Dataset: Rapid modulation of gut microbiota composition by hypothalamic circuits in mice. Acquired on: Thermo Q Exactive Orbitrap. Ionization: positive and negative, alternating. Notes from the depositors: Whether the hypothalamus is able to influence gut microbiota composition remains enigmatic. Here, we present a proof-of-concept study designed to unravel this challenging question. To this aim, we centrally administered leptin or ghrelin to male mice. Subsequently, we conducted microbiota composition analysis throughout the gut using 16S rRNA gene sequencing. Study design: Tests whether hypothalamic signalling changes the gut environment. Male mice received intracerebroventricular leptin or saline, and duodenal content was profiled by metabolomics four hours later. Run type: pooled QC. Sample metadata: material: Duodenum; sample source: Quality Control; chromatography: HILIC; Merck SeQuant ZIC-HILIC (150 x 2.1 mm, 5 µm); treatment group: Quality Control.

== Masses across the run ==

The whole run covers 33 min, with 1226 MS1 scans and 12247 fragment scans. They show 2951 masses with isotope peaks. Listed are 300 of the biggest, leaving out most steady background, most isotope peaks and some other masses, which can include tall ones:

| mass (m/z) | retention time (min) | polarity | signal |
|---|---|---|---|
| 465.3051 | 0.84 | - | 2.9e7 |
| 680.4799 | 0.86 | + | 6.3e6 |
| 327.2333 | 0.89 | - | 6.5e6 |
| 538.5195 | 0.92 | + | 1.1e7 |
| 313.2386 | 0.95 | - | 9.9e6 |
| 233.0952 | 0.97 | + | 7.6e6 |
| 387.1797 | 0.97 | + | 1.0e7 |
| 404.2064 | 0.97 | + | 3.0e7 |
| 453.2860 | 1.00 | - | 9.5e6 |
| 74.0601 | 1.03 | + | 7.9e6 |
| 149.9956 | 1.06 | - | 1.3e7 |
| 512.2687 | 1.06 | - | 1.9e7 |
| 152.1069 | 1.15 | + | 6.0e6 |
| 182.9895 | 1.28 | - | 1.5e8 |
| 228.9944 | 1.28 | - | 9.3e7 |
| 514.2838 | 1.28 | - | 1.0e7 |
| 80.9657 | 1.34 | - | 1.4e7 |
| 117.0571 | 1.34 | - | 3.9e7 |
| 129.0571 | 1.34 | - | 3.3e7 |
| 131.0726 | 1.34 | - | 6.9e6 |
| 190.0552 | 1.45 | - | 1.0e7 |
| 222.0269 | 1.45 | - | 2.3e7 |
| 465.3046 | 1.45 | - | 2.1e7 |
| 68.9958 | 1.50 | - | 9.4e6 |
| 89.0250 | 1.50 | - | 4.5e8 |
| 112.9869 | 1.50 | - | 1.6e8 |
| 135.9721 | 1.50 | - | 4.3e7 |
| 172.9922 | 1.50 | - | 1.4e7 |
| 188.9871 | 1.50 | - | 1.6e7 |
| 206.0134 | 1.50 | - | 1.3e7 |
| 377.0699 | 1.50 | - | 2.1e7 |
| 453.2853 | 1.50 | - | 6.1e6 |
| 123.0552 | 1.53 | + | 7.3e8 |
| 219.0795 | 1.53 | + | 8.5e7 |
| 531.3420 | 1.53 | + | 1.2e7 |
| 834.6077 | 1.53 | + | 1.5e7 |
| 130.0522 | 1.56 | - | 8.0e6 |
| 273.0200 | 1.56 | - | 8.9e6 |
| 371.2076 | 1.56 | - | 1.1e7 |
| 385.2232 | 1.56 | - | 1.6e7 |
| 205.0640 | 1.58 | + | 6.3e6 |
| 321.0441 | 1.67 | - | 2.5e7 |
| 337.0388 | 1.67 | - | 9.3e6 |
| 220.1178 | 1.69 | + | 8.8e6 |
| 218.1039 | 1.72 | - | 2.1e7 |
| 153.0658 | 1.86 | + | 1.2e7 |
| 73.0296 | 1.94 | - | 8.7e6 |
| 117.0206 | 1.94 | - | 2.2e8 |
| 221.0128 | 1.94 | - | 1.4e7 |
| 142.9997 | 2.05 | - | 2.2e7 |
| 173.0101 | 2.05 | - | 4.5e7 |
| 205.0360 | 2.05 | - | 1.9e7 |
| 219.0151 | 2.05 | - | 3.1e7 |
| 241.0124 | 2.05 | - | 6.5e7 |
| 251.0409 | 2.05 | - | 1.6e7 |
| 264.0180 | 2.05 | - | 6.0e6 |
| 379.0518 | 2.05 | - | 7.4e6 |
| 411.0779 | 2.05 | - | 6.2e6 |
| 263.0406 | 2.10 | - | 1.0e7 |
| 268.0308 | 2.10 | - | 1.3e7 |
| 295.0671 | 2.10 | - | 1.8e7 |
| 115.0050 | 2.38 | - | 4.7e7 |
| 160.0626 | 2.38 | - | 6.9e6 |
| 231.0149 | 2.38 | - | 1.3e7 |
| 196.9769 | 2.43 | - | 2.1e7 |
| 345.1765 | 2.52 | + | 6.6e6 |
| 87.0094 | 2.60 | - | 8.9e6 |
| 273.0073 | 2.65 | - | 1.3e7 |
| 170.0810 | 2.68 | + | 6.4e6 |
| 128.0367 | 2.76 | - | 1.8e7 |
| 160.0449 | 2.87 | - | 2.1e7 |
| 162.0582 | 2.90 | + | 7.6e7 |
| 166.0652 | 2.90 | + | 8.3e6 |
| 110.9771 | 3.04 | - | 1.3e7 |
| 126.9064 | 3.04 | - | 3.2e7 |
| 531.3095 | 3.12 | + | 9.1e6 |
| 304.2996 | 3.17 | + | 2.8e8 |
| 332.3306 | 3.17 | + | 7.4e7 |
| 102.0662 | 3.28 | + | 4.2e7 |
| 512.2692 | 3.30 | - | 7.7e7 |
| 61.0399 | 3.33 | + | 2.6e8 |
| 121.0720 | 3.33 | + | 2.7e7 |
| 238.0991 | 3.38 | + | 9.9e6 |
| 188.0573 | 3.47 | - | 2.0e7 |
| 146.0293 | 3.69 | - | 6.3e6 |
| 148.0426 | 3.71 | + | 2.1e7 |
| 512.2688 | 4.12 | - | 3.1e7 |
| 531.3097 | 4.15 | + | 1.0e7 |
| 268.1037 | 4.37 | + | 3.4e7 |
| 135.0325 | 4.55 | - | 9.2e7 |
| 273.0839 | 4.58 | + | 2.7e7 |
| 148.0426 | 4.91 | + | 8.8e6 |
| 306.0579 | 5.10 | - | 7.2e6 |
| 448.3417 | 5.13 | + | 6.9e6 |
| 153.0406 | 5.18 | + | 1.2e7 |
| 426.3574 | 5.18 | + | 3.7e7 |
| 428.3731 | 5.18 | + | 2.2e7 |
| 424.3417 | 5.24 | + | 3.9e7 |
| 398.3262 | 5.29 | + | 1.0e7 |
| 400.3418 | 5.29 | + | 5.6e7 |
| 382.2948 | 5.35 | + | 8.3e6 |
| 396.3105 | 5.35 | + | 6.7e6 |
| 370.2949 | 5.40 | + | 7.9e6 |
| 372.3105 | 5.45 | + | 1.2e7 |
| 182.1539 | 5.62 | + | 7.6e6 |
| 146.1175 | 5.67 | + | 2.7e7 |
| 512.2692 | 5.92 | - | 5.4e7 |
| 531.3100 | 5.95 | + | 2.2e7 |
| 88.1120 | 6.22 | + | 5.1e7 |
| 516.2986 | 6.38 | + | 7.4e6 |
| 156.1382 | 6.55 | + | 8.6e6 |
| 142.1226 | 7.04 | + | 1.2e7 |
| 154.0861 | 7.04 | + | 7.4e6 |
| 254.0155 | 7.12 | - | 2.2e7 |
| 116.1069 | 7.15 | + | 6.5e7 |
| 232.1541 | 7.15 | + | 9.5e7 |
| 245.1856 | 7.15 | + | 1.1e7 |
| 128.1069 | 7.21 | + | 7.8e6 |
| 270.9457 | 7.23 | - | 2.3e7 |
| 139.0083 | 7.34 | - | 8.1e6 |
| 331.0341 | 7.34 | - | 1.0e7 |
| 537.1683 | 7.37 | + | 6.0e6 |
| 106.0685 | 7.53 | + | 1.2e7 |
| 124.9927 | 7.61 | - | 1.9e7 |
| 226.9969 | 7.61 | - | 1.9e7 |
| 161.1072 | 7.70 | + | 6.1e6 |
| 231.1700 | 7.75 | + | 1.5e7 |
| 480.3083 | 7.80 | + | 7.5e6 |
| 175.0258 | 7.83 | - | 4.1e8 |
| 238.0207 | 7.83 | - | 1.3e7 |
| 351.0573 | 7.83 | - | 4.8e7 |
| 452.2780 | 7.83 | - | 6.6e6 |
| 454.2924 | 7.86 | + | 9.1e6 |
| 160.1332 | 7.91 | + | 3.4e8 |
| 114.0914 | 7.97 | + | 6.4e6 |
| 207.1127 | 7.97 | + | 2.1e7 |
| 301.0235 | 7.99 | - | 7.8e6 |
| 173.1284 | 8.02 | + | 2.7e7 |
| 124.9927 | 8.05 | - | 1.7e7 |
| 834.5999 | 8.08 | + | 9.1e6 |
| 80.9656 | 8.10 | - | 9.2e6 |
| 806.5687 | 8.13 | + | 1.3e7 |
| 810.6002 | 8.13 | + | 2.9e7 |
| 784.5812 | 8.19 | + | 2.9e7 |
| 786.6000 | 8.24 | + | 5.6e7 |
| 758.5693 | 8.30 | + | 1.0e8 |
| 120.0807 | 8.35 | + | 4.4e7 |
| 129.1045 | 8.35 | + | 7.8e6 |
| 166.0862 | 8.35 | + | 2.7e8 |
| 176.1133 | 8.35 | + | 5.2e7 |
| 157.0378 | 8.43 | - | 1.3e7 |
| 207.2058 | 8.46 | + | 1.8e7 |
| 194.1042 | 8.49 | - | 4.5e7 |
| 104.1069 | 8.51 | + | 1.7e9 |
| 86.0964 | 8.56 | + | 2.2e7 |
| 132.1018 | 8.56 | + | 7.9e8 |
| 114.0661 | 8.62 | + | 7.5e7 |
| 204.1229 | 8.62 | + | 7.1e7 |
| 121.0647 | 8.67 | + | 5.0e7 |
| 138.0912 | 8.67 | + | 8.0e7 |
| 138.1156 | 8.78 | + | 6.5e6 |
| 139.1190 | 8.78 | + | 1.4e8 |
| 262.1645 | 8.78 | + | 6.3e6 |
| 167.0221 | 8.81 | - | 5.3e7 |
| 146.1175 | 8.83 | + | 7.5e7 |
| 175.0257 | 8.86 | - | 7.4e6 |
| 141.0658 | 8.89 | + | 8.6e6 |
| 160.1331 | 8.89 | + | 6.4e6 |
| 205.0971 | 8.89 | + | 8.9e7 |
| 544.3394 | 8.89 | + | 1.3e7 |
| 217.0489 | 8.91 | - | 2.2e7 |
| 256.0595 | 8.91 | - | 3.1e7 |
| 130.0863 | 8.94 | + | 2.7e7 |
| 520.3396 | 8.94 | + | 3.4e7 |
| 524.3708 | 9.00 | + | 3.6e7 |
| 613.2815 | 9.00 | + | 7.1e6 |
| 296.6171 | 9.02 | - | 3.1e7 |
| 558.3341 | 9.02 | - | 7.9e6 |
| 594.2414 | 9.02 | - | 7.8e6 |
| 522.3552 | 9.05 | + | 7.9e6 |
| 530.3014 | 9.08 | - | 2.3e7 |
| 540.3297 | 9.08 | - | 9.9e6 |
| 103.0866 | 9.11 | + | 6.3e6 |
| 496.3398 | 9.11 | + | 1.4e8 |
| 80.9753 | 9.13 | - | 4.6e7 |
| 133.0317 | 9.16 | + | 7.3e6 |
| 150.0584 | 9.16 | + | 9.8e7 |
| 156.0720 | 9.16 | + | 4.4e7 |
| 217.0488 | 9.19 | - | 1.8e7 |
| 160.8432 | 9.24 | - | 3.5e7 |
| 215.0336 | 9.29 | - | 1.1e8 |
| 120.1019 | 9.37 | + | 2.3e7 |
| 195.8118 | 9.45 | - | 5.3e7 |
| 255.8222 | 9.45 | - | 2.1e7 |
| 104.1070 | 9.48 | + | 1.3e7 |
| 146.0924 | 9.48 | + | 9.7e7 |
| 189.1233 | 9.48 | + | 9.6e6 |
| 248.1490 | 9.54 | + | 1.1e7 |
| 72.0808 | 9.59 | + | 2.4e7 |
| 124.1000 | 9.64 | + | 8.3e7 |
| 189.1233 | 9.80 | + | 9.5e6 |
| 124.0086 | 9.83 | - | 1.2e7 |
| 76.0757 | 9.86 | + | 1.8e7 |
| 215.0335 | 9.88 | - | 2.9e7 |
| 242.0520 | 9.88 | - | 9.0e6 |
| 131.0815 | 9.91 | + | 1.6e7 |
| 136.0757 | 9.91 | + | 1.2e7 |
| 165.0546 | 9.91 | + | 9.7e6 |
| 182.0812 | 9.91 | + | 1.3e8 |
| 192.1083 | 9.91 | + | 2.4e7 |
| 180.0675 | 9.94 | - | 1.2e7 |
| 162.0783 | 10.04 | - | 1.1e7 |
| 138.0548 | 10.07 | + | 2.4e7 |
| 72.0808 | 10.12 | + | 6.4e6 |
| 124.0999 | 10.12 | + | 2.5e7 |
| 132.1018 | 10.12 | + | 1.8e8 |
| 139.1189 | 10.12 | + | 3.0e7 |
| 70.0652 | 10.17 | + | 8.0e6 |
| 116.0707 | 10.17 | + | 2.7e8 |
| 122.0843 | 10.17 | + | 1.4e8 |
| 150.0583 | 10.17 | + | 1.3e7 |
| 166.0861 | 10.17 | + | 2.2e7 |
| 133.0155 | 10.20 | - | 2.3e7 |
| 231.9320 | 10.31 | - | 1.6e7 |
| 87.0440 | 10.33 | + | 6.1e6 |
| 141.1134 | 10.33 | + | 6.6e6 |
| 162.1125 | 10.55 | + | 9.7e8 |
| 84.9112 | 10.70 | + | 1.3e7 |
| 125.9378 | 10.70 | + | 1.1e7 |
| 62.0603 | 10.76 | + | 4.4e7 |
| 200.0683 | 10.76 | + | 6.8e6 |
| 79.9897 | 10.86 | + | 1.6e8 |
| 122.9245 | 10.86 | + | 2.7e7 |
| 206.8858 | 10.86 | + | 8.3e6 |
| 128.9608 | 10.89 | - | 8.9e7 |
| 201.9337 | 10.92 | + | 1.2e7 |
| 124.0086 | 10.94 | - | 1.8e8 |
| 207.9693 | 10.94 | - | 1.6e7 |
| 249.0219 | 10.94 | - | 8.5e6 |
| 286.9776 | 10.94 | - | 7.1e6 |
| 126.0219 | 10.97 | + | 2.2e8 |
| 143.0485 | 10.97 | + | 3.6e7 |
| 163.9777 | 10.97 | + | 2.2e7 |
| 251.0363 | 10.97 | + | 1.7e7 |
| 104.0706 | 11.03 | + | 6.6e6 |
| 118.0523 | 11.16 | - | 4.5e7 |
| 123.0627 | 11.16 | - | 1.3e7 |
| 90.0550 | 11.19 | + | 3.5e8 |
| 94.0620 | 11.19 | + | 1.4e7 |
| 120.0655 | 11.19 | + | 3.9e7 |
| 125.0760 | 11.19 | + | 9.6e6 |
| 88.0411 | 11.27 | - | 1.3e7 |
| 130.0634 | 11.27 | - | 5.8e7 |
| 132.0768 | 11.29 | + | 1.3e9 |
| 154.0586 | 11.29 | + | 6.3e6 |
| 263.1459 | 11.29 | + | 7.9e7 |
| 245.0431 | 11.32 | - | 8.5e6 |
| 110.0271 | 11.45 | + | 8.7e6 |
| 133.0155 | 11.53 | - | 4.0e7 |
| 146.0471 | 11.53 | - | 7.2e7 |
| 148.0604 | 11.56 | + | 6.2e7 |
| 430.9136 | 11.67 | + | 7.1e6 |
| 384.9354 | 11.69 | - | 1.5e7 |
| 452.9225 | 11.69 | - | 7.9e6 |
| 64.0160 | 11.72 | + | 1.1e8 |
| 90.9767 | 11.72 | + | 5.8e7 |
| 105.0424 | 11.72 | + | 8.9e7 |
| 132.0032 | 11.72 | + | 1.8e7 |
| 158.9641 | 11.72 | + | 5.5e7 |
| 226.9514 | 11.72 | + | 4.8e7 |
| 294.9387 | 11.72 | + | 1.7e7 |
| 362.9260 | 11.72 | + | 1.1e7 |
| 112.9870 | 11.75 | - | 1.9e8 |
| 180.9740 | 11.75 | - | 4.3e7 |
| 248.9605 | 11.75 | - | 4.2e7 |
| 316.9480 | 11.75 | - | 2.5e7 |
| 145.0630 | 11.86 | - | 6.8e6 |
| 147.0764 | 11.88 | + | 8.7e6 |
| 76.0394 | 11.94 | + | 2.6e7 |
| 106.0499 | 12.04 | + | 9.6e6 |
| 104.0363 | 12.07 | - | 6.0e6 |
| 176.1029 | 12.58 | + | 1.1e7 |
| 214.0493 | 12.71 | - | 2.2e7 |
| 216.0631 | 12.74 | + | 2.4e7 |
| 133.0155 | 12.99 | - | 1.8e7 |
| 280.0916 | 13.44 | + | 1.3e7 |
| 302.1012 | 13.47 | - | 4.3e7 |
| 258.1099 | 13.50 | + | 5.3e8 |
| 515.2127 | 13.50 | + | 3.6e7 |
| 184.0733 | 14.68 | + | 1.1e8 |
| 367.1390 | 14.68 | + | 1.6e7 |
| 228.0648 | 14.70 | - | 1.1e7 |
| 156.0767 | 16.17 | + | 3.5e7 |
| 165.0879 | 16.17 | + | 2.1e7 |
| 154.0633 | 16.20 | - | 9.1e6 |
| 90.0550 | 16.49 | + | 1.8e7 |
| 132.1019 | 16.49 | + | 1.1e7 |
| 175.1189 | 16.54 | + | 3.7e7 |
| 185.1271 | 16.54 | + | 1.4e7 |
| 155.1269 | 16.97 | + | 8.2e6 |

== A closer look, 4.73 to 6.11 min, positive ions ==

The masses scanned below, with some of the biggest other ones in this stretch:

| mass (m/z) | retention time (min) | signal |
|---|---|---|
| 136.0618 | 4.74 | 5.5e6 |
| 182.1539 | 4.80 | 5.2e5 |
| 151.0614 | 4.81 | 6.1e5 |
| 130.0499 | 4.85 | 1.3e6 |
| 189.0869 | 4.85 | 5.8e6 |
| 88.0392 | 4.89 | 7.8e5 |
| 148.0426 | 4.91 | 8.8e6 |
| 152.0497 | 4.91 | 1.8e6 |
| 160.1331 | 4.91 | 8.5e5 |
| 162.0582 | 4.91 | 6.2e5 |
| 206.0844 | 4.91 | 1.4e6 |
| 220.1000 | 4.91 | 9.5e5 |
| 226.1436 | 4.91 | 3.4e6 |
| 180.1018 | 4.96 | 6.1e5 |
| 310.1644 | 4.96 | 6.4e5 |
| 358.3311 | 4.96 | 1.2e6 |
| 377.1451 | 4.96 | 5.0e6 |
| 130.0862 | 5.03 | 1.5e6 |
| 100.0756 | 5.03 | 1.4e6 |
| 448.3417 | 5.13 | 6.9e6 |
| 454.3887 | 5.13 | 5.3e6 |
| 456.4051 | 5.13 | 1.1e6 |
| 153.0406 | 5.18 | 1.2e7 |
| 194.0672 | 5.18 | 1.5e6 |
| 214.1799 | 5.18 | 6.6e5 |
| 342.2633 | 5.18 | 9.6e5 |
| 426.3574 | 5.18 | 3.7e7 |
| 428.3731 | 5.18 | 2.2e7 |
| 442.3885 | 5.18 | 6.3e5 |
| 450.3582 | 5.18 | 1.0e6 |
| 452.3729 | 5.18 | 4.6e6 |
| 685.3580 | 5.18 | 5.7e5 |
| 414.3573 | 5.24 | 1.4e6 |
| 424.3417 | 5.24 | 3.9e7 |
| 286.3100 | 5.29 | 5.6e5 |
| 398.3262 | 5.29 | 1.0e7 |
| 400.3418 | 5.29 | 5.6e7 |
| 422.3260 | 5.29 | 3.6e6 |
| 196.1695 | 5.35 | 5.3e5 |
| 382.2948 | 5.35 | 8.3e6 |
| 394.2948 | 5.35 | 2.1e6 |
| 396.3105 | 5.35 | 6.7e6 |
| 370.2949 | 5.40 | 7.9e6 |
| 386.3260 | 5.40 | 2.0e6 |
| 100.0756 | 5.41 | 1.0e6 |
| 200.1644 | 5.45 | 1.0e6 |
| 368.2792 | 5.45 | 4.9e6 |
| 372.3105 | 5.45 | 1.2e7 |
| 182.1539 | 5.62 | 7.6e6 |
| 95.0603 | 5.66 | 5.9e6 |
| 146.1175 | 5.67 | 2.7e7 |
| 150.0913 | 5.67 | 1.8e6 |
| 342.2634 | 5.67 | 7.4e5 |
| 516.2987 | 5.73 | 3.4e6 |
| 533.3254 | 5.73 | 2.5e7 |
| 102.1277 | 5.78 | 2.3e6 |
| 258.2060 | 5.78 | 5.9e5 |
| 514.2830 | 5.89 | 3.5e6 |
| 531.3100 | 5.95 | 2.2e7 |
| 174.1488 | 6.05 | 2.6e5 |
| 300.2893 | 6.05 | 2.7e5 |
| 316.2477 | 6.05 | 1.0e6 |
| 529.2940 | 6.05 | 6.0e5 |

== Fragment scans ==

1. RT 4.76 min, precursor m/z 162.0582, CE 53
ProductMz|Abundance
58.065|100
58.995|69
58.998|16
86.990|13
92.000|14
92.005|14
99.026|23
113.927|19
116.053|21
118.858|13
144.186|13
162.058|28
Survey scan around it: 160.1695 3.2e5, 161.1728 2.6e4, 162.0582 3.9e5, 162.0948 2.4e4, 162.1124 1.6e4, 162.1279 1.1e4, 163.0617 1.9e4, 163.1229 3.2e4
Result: Ion C6H12NO2S+, likely [M+H]+ of C6H11NO2S; structure open. Class: Carboxylic acids and derivatives.
Possible structures for C6H11NO2S [M+H]+ (probability): CC1(C)NC(C(=O)O)CS1: 0.29 | 2-ethyl-1,3-thiazolidine-4-carboxylic acid, CCC1NC(C(=O)O)CS1: 0.24 | 6-methylthiomorpholine-3-carboxylic acid, CC1CNC(C(=O)O)CS1: 0.04 | none of these: 0.43
Peak assignments: 58.065 = C3H8N+ | 58.995 = C2H3S+ | 86.990 = C3H3OS+ (loss of C3H9NO) | 99.026 = C5H7S+ (loss of CH5NO2) | 116.053 = C5H10NS+ (loss of CH2O2) | 162.058 = C6H12NO2S+ (precursor)

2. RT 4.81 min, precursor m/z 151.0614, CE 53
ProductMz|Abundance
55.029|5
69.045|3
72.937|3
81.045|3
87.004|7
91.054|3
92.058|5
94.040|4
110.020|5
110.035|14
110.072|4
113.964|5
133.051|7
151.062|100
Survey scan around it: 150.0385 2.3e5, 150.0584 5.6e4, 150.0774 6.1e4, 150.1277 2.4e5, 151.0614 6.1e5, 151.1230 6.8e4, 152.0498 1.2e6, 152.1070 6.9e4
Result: The ion is C6H7N4O+. Class: Imidazopyrimidines.
Peak assignments: 55.029 = C2H3N2+ (loss of C4H4N2O) | 69.045 = C3H5N2+ (loss of C3H2N2O) | 81.045 = C4H5N2+ (loss of C2H2N2O) | 94.040 = C4H4N3+ (loss of C2H3NO) | 110.035 = C4H4N3O+ (loss of C2H3N) | 133.051 = C6H5N4+ (loss of H2O) | 151.062 = C6H7N4O+ (precursor)

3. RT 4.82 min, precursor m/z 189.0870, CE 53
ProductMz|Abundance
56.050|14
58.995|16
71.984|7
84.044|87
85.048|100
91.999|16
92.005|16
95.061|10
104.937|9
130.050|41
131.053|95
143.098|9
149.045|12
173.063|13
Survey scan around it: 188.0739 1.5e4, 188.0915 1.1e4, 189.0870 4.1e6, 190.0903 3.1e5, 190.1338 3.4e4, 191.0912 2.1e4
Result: The ion is C7H13N2O4+. Much of the strong signal is not assigned to this ion.

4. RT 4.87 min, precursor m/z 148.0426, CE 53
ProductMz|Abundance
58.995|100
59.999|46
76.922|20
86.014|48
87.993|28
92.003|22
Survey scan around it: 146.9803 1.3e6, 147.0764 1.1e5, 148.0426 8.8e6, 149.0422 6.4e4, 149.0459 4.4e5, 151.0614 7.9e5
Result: The ion is C5H10NO2S+. This scan alone may not settle the call.
Peak assignments: 58.995 = C2H3S+ (loss of C3H7NO2)

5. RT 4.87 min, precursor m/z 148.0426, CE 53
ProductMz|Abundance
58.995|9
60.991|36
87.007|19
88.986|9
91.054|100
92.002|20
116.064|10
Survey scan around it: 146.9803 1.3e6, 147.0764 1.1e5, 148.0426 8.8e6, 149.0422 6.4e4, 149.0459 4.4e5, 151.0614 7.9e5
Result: The ion is C5H10NO2S+. May be an in-source fragment. Much of the strong signal is not assigned to this ion.

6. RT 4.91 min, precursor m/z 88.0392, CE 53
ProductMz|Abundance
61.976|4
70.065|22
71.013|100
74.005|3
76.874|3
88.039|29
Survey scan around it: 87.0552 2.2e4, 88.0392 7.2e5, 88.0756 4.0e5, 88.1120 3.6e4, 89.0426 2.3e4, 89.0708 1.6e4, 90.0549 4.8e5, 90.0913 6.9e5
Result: The ion is C3H6NO2+.
Peak assignments: 71.013 = C3H3O2+ (loss of NH3) | 88.039 = C3H6NO2+ (precursor)

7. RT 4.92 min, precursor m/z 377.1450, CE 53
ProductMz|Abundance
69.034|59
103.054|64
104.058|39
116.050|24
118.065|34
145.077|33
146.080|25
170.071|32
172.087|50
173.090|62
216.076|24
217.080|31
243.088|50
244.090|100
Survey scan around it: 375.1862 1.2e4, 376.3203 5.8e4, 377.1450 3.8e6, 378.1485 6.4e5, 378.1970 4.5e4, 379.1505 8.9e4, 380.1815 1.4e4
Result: The ion is C17H21N4O6+. Class: Pteridines and derivatives.
Peak assignments: 69.034 = C4H5O+ | 103.054 = C8H7+ | 116.050 = C8H6N+ | 118.065 = C8H8N+ | 145.077 = C9H9N2+ | 170.071 = C10H8N3+ | 172.087 = C10H10N3+ | 243.088 = C12H11N4O2+

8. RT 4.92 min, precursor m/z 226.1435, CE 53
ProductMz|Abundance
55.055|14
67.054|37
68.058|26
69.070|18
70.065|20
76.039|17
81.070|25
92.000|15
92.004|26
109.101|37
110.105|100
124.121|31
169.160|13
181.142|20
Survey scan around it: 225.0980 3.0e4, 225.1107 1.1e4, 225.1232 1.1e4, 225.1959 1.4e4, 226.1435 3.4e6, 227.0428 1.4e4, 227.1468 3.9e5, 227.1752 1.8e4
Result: Best ion formula, uncertain: C12H20NO3+. Much of the strong signal is not assigned to this ion.

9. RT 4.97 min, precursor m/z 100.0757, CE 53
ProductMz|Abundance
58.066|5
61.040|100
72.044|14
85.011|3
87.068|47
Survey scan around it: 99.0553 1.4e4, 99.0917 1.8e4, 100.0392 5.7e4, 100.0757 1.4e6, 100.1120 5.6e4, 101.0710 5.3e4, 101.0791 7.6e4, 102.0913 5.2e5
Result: The ion is C5H10NO+. Much of the strong signal is not assigned to this ion.

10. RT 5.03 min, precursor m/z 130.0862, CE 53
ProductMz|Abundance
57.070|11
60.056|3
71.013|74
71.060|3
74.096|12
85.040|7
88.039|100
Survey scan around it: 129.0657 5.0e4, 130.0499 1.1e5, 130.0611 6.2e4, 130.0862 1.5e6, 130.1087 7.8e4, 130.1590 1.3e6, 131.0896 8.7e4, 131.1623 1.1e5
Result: Ion C6H12NO2+, likely [M+H]+ of C6H11NO2; structure open.
Possible structures for C6H11NO2 [M+H]+ (probability): CC(C)NC(=O)C=CO (in silico): 0.09 | 3-propoxyprop-2-enamide, CCCOC=CC(N)=O: 0.03 | 3-hydroxy-N-propylprop-2-enamide, CCCNC(=O)C=CO: 0.03 | none of these: 0.85
Peak assignments: 57.070 = C4H9+ (loss of C2H3NO2) | 71.013 = C3H3O2+ (loss of C3H9N) | 74.096 = C4H12N+ (loss of C2O2) | 88.039 = C3H6NO2+ (loss of C3H6)

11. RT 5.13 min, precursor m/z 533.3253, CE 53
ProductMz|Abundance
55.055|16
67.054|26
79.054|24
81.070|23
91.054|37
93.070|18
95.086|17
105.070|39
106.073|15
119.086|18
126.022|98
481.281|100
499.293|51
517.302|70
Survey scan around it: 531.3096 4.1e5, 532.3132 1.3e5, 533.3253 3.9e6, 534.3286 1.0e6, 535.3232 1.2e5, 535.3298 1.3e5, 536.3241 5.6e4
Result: Best ion formula, uncertain: C26H49N2O7S+.
Peak assignments: 55.055 = C4H7+ | 67.054 = C5H7+ | 79.054 = C6H7+ | 81.070 = C6H9+ | 91.054 = C7H7+ | 93.070 = C7H9+ | 95.086 = C7H11+ | 105.070 = C8H9+ | 119.086 = C9H11+ | 126.022 = C2H8NO3S+

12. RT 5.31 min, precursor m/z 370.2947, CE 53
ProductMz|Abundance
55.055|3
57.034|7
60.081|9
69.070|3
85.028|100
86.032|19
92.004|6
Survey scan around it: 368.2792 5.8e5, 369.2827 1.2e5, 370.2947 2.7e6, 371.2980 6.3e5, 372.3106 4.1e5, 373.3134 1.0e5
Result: Ion C21H40NO4+, likely [M]+ of C21H40NO4; structure open. Class: Fatty Acyls.
Peak assignments: 57.034 = C3H5O+ | 60.081 = C3H10N+ | 85.028 = C4H5O2+

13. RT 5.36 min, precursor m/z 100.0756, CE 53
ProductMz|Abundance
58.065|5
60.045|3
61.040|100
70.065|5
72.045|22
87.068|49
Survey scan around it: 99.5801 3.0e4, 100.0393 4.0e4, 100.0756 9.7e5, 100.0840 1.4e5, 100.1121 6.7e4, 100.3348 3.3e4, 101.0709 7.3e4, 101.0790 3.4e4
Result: The ion is C5H10NO+. Much of the strong signal is not assigned to this ion.

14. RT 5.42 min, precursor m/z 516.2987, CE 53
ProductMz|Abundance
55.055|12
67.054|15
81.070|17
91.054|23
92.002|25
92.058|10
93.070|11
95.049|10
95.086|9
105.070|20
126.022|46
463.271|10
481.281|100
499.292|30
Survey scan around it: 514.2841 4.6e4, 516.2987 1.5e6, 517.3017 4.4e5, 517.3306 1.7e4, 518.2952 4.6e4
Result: The ion is C26H46NO7S+.

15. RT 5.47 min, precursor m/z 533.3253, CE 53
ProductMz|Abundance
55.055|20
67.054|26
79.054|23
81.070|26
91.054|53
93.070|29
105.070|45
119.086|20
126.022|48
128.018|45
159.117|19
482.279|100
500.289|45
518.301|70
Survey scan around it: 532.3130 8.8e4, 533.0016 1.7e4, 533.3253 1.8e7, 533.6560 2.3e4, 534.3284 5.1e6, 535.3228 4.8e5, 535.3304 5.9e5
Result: Best ion formula, uncertain: C26H49N2O7S+.
Peak assignments: 55.055 = C4H7+ | 67.054 = C5H7+ | 79.054 = C6H7+ | 81.070 = C6H9+ | 91.054 = C7H7+ | 93.070 = C7H9+ | 105.070 = C8H9+ | 119.086 = C9H11+ | 126.022 = C2H8NO3S+ | 159.117 = C12H15+ | 518.301 = C25H46N2O7S+•

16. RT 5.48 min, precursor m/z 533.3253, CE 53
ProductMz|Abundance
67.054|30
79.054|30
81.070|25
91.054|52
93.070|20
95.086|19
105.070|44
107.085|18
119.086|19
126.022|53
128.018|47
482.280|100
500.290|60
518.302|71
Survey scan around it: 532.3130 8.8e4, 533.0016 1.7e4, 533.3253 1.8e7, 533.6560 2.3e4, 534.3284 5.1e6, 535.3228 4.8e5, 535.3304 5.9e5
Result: Best ion formula, uncertain: C26H49N2O7S+.
Peak assignments: 67.054 = C5H7+ | 79.054 = C6H7+ | 81.070 = C6H9+ | 91.054 = C7H7+ | 93.070 = C7H9+ | 95.086 = C7H11+ | 105.070 = C8H9+ | 107.085 = C8H11+ | 119.086 = C9H11+ | 126.022 = C2H8NO3S+ | 500.290 = C25H44N2O6S+• | 518.302 = C25H46N2O7S+•

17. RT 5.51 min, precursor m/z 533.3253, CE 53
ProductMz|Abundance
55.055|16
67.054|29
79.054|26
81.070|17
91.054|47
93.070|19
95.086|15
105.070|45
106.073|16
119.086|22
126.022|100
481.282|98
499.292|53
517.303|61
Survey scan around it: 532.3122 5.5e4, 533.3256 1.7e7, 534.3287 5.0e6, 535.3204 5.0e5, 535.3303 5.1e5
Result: Ion C26H49N2O7S+, likely [M+NH4]+ of C26H45NO7S; structure open.
Possible structures for C26H45NO7S [M+NH4]+ (probability): taurohyocholic acid, CC(CCC(=O)NCCS(=O)(=O)O)C1CCC2C3C(O)C(O)C4CC(O)CCC4(C)C3CCC12C: 0.08 | Taurocholic acid, CC(CCC(=O)NCCS(=O)(=O)O)C1CCC2C3C(O)CC4CC(O)CCC4(C)C3CC(O)C12C: 0.05 | none of these: 0.87
Peak assignments: 55.055 = C4H7+ | 67.054 = C5H7+ | 79.054 = C6H7+ | 81.070 = C6H9+ | 91.054 = C7H7+ | 93.070 = C7H9+ | 95.086 = C7H11+ | 105.070 = C8H9+ | 119.086 = C9H11+ | 126.022 = C2H8NO3S+

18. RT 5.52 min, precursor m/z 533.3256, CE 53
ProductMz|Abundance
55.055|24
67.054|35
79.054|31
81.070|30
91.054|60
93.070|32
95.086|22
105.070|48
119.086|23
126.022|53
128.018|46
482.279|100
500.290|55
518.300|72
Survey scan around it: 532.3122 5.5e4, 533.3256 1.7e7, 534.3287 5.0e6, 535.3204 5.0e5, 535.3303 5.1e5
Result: Best ion formula, uncertain: C26H49N2O7S+.
Peak assignments: 55.055 = C4H7+ | 67.054 = C5H7+ | 79.054 = C6H7+ | 81.070 = C6H9+ | 91.054 = C7H7+ | 93.070 = C7H9+ | 95.086 = C7H11+ | 105.070 = C8H9+ | 119.086 = C9H11+ | 126.022 = C2H8NO3S+ | 500.290 = C25H44N2O6S+•

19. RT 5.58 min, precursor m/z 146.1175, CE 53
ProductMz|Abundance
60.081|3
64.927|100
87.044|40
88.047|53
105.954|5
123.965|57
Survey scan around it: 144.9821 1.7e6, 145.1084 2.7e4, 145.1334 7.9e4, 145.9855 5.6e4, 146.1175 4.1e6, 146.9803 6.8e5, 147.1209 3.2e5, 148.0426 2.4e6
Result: The ion is C7H16NO2+. Much of the strong signal is not assigned to this ion.

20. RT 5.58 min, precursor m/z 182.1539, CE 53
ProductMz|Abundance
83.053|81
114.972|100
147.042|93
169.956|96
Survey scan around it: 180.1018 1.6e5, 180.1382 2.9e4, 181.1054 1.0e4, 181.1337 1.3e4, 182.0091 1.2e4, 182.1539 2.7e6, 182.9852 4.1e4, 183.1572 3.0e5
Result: Best ion formula, uncertain: C11H20NO+. Much of the strong signal is not assigned to this ion.

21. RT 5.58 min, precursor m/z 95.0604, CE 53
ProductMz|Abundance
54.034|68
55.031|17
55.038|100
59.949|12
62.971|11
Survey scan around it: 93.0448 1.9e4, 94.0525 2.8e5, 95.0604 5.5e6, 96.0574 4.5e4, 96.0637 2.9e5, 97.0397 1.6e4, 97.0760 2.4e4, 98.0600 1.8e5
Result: The ion is C5H7N2+. Much of the strong signal is not assigned to this ion.

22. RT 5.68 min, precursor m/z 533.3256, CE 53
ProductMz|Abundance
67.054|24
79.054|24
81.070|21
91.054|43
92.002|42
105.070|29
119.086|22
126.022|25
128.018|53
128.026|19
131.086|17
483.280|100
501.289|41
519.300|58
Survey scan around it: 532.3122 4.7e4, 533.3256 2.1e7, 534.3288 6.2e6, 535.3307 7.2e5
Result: The ion is C26H49N2O7S+. Class: Steroids and steroid derivatives. This ion alone may not settle the call.
Peak assignments: 67.054 = C5H7+ | 79.054 = C6H7+ | 81.070 = C6H9+ | 91.054 = C7H7+ | 105.070 = C8H9+ | 119.086 = C9H11+ | 126.022 = C2H8NO3S+ | 131.086 = C10H11+

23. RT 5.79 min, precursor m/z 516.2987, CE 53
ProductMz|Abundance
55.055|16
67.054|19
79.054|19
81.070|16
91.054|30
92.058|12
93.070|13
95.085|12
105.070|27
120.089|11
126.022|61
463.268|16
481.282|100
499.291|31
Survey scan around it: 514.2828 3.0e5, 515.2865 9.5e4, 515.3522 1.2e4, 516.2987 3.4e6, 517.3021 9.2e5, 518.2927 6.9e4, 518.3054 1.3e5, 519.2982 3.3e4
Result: This mass peaks at the same time as that of scan 17, and the two masses fit one molecule, C26H45NO7S, as [M+NH4]+ there and [M+H]+ here. So this ion is probably C26H46NO7S+.
Peak assignments: 55.055 = C4H7+ | 67.054 = C5H7+ | 79.054 = C6H7+ | 81.070 = C6H9+ | 91.054 = C7H7+ | 93.070 = C7H9+ | 95.085 = C7H11+ | 105.070 = C8H9+ | 126.022 = C2H8NO3S+

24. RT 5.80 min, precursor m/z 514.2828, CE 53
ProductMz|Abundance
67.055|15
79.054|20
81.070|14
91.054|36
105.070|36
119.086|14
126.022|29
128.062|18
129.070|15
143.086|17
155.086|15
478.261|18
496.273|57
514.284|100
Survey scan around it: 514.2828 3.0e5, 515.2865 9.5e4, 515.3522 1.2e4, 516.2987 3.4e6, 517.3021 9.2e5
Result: Best ion formula, uncertain: C26H44NO7S+. Class: Steroids and steroid derivatives.
Peak assignments: 67.055 = C5H7+ | 79.054 = C6H7+ | 81.070 = C6H9+ | 91.054 = C7H7+ | 105.070 = C8H9+ | 119.086 = C9H11+ | 126.022 = C2H8NO3S+ | 128.062 = C10H8+• | 129.070 = C10H9+ | 143.086 = C11H11+ | 155.086 = C12H11+ | 496.273 = C26H42NO6S+ (loss of H2O) | 514.284 = C26H44NO7S+ (precursor)

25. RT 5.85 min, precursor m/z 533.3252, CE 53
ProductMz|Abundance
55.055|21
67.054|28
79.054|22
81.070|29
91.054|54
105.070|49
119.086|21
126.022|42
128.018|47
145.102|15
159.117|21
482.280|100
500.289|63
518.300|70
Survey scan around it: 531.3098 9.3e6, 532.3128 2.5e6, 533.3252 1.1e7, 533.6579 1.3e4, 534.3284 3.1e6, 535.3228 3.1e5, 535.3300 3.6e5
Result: [M+NH4]+ of C26H45NO7S; a weak lead is Taurocholic acid, CC(CCC(=O)NCCS(=O)(=O)O)C1CCC2C3C(O)CC4CC(O)CCC4(C)C3CC(O)C12C or something close to it.
Peak assignments: 55.055 = C4H7+ | 67.054 = C5H7+ | 79.054 = C6H7+ | 81.070 = C6H9+ | 91.054 = C7H7+ | 105.070 = C8H9+ | 119.086 = C9H11+ | 126.022 = C2H8NO3S+ | 145.102 = C11H13+ | 159.117 = C12H15+ | 482.280 = C25H42N2O5S+•

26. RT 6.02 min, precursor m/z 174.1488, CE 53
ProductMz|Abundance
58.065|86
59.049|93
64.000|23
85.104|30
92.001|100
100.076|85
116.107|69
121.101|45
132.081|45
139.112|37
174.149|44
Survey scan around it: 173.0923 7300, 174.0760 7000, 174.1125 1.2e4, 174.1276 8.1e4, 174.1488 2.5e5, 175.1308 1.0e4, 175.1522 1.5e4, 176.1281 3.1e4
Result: The ion is C9H20NO2+.
Peak assignments: 58.065 = C3H8N+ | 59.049 = C3H7O+ | 100.076 = C5H10NO+ (loss of C4H10O) | 116.107 = C6H14NO+ (loss of C3H6O) | 121.101 = C9H13+ (loss of 2 H2O + NH3) | 139.112 = C9H15O+ (loss of H2O + NH3) | 174.149 = C9H20NO2+ (precursor)

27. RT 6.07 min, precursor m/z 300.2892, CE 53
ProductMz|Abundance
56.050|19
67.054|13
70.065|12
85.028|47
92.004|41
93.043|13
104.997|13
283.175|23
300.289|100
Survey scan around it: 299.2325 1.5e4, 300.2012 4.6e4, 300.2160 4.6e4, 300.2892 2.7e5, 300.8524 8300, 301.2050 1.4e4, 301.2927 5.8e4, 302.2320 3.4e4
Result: Best ion formula, uncertain: C18H38NO2+.
Peak assignments: 67.054 = C5H7+ | 85.028 = C4H5O2+ | 300.289 = C18H38NO2+ (precursor)

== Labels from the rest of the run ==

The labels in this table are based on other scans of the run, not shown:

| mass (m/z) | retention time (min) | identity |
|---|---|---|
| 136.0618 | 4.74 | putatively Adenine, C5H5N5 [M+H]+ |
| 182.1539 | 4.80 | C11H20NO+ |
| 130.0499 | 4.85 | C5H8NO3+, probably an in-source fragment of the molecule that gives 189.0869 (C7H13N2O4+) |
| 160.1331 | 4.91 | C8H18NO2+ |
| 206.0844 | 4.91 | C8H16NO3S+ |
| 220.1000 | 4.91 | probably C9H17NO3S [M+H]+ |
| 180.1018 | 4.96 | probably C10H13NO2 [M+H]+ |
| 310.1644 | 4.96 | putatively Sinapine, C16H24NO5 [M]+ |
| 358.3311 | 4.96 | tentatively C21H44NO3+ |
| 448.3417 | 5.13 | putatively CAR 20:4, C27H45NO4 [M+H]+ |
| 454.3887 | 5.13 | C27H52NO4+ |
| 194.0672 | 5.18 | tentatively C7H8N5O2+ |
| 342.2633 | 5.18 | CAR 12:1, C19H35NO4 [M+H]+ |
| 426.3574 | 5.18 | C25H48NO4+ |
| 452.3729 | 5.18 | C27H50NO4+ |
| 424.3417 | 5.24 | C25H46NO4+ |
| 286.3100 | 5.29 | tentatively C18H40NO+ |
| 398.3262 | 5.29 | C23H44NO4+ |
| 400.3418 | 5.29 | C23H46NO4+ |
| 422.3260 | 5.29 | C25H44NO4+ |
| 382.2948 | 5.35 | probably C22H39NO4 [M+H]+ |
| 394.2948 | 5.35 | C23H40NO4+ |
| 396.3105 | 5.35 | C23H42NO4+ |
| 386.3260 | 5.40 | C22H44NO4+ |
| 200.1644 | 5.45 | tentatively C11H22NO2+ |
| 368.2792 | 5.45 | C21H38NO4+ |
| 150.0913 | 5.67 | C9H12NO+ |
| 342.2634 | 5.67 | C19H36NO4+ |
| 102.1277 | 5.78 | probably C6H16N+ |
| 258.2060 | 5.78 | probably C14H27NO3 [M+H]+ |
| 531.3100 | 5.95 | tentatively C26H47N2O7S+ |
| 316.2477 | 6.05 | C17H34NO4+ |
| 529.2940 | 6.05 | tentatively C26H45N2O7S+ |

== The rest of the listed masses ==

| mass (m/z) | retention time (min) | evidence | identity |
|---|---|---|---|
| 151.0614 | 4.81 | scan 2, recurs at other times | C6H7N4O+ (perhaps background, or a peak's tail) |
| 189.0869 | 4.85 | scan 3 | probably C7H13N2O4+ (the spectrum may be mixed) |
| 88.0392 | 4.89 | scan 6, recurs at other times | C3H6NO2+ (perhaps background, or a peak's tail) |
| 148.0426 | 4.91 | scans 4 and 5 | probably C5H10NO2S+ |
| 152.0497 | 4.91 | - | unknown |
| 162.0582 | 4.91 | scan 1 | probably C6H11NO2S [M+H]+ |
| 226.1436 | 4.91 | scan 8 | tentatively C12H20NO3+ (the spectrum may be mixed) |
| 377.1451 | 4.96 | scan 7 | C17H21N4O6+ |
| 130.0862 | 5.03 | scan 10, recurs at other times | probably C6H11NO2 [M+H]+ (perhaps background, or a peak's tail) |
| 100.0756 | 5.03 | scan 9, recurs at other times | probably C5H10NO+ (the spectrum may be mixed) (perhaps background, or a peak's tail) |
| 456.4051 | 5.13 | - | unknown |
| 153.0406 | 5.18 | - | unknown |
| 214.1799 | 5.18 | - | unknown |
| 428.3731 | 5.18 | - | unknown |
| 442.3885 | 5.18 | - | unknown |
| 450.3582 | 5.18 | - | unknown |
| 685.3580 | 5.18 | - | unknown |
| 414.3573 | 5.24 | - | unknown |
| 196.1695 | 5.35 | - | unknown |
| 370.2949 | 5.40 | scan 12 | probably C21H40NO4 [M]+ |
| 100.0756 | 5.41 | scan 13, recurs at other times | probably C5H10NO+ (the spectrum may be mixed) (perhaps background, or a peak's tail) |
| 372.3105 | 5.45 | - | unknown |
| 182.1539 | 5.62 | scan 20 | tentatively C11H20NO+ (the spectrum may be mixed) |
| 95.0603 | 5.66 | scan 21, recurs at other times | probably C5H7N2+ (the spectrum may be mixed) (perhaps background, or a peak's tail) |
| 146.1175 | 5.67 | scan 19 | probably C7H16NO2+ (the spectrum may be mixed) |
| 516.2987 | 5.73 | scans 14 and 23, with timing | probably [M+H]+ of the molecule that gives 533.3254 (tentatively Taurocholic acid or an isomer) |
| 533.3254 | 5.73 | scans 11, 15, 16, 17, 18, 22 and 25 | tentatively Taurocholic acid or an isomer, C26H45NO7S [M+NH4]+ |
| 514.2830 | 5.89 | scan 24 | tentatively C26H44NO7S+ |
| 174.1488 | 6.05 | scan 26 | C9H20NO2+ |
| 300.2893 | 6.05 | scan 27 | tentatively C18H38NO2+ |

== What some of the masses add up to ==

- At 5.73 min, 2 masses probably come from one molecule, tentatively Taurocholic acid or an isomer (C26H45NO7S): 533.3254 [M+NH4]+ and 516.2987 [M+H]+.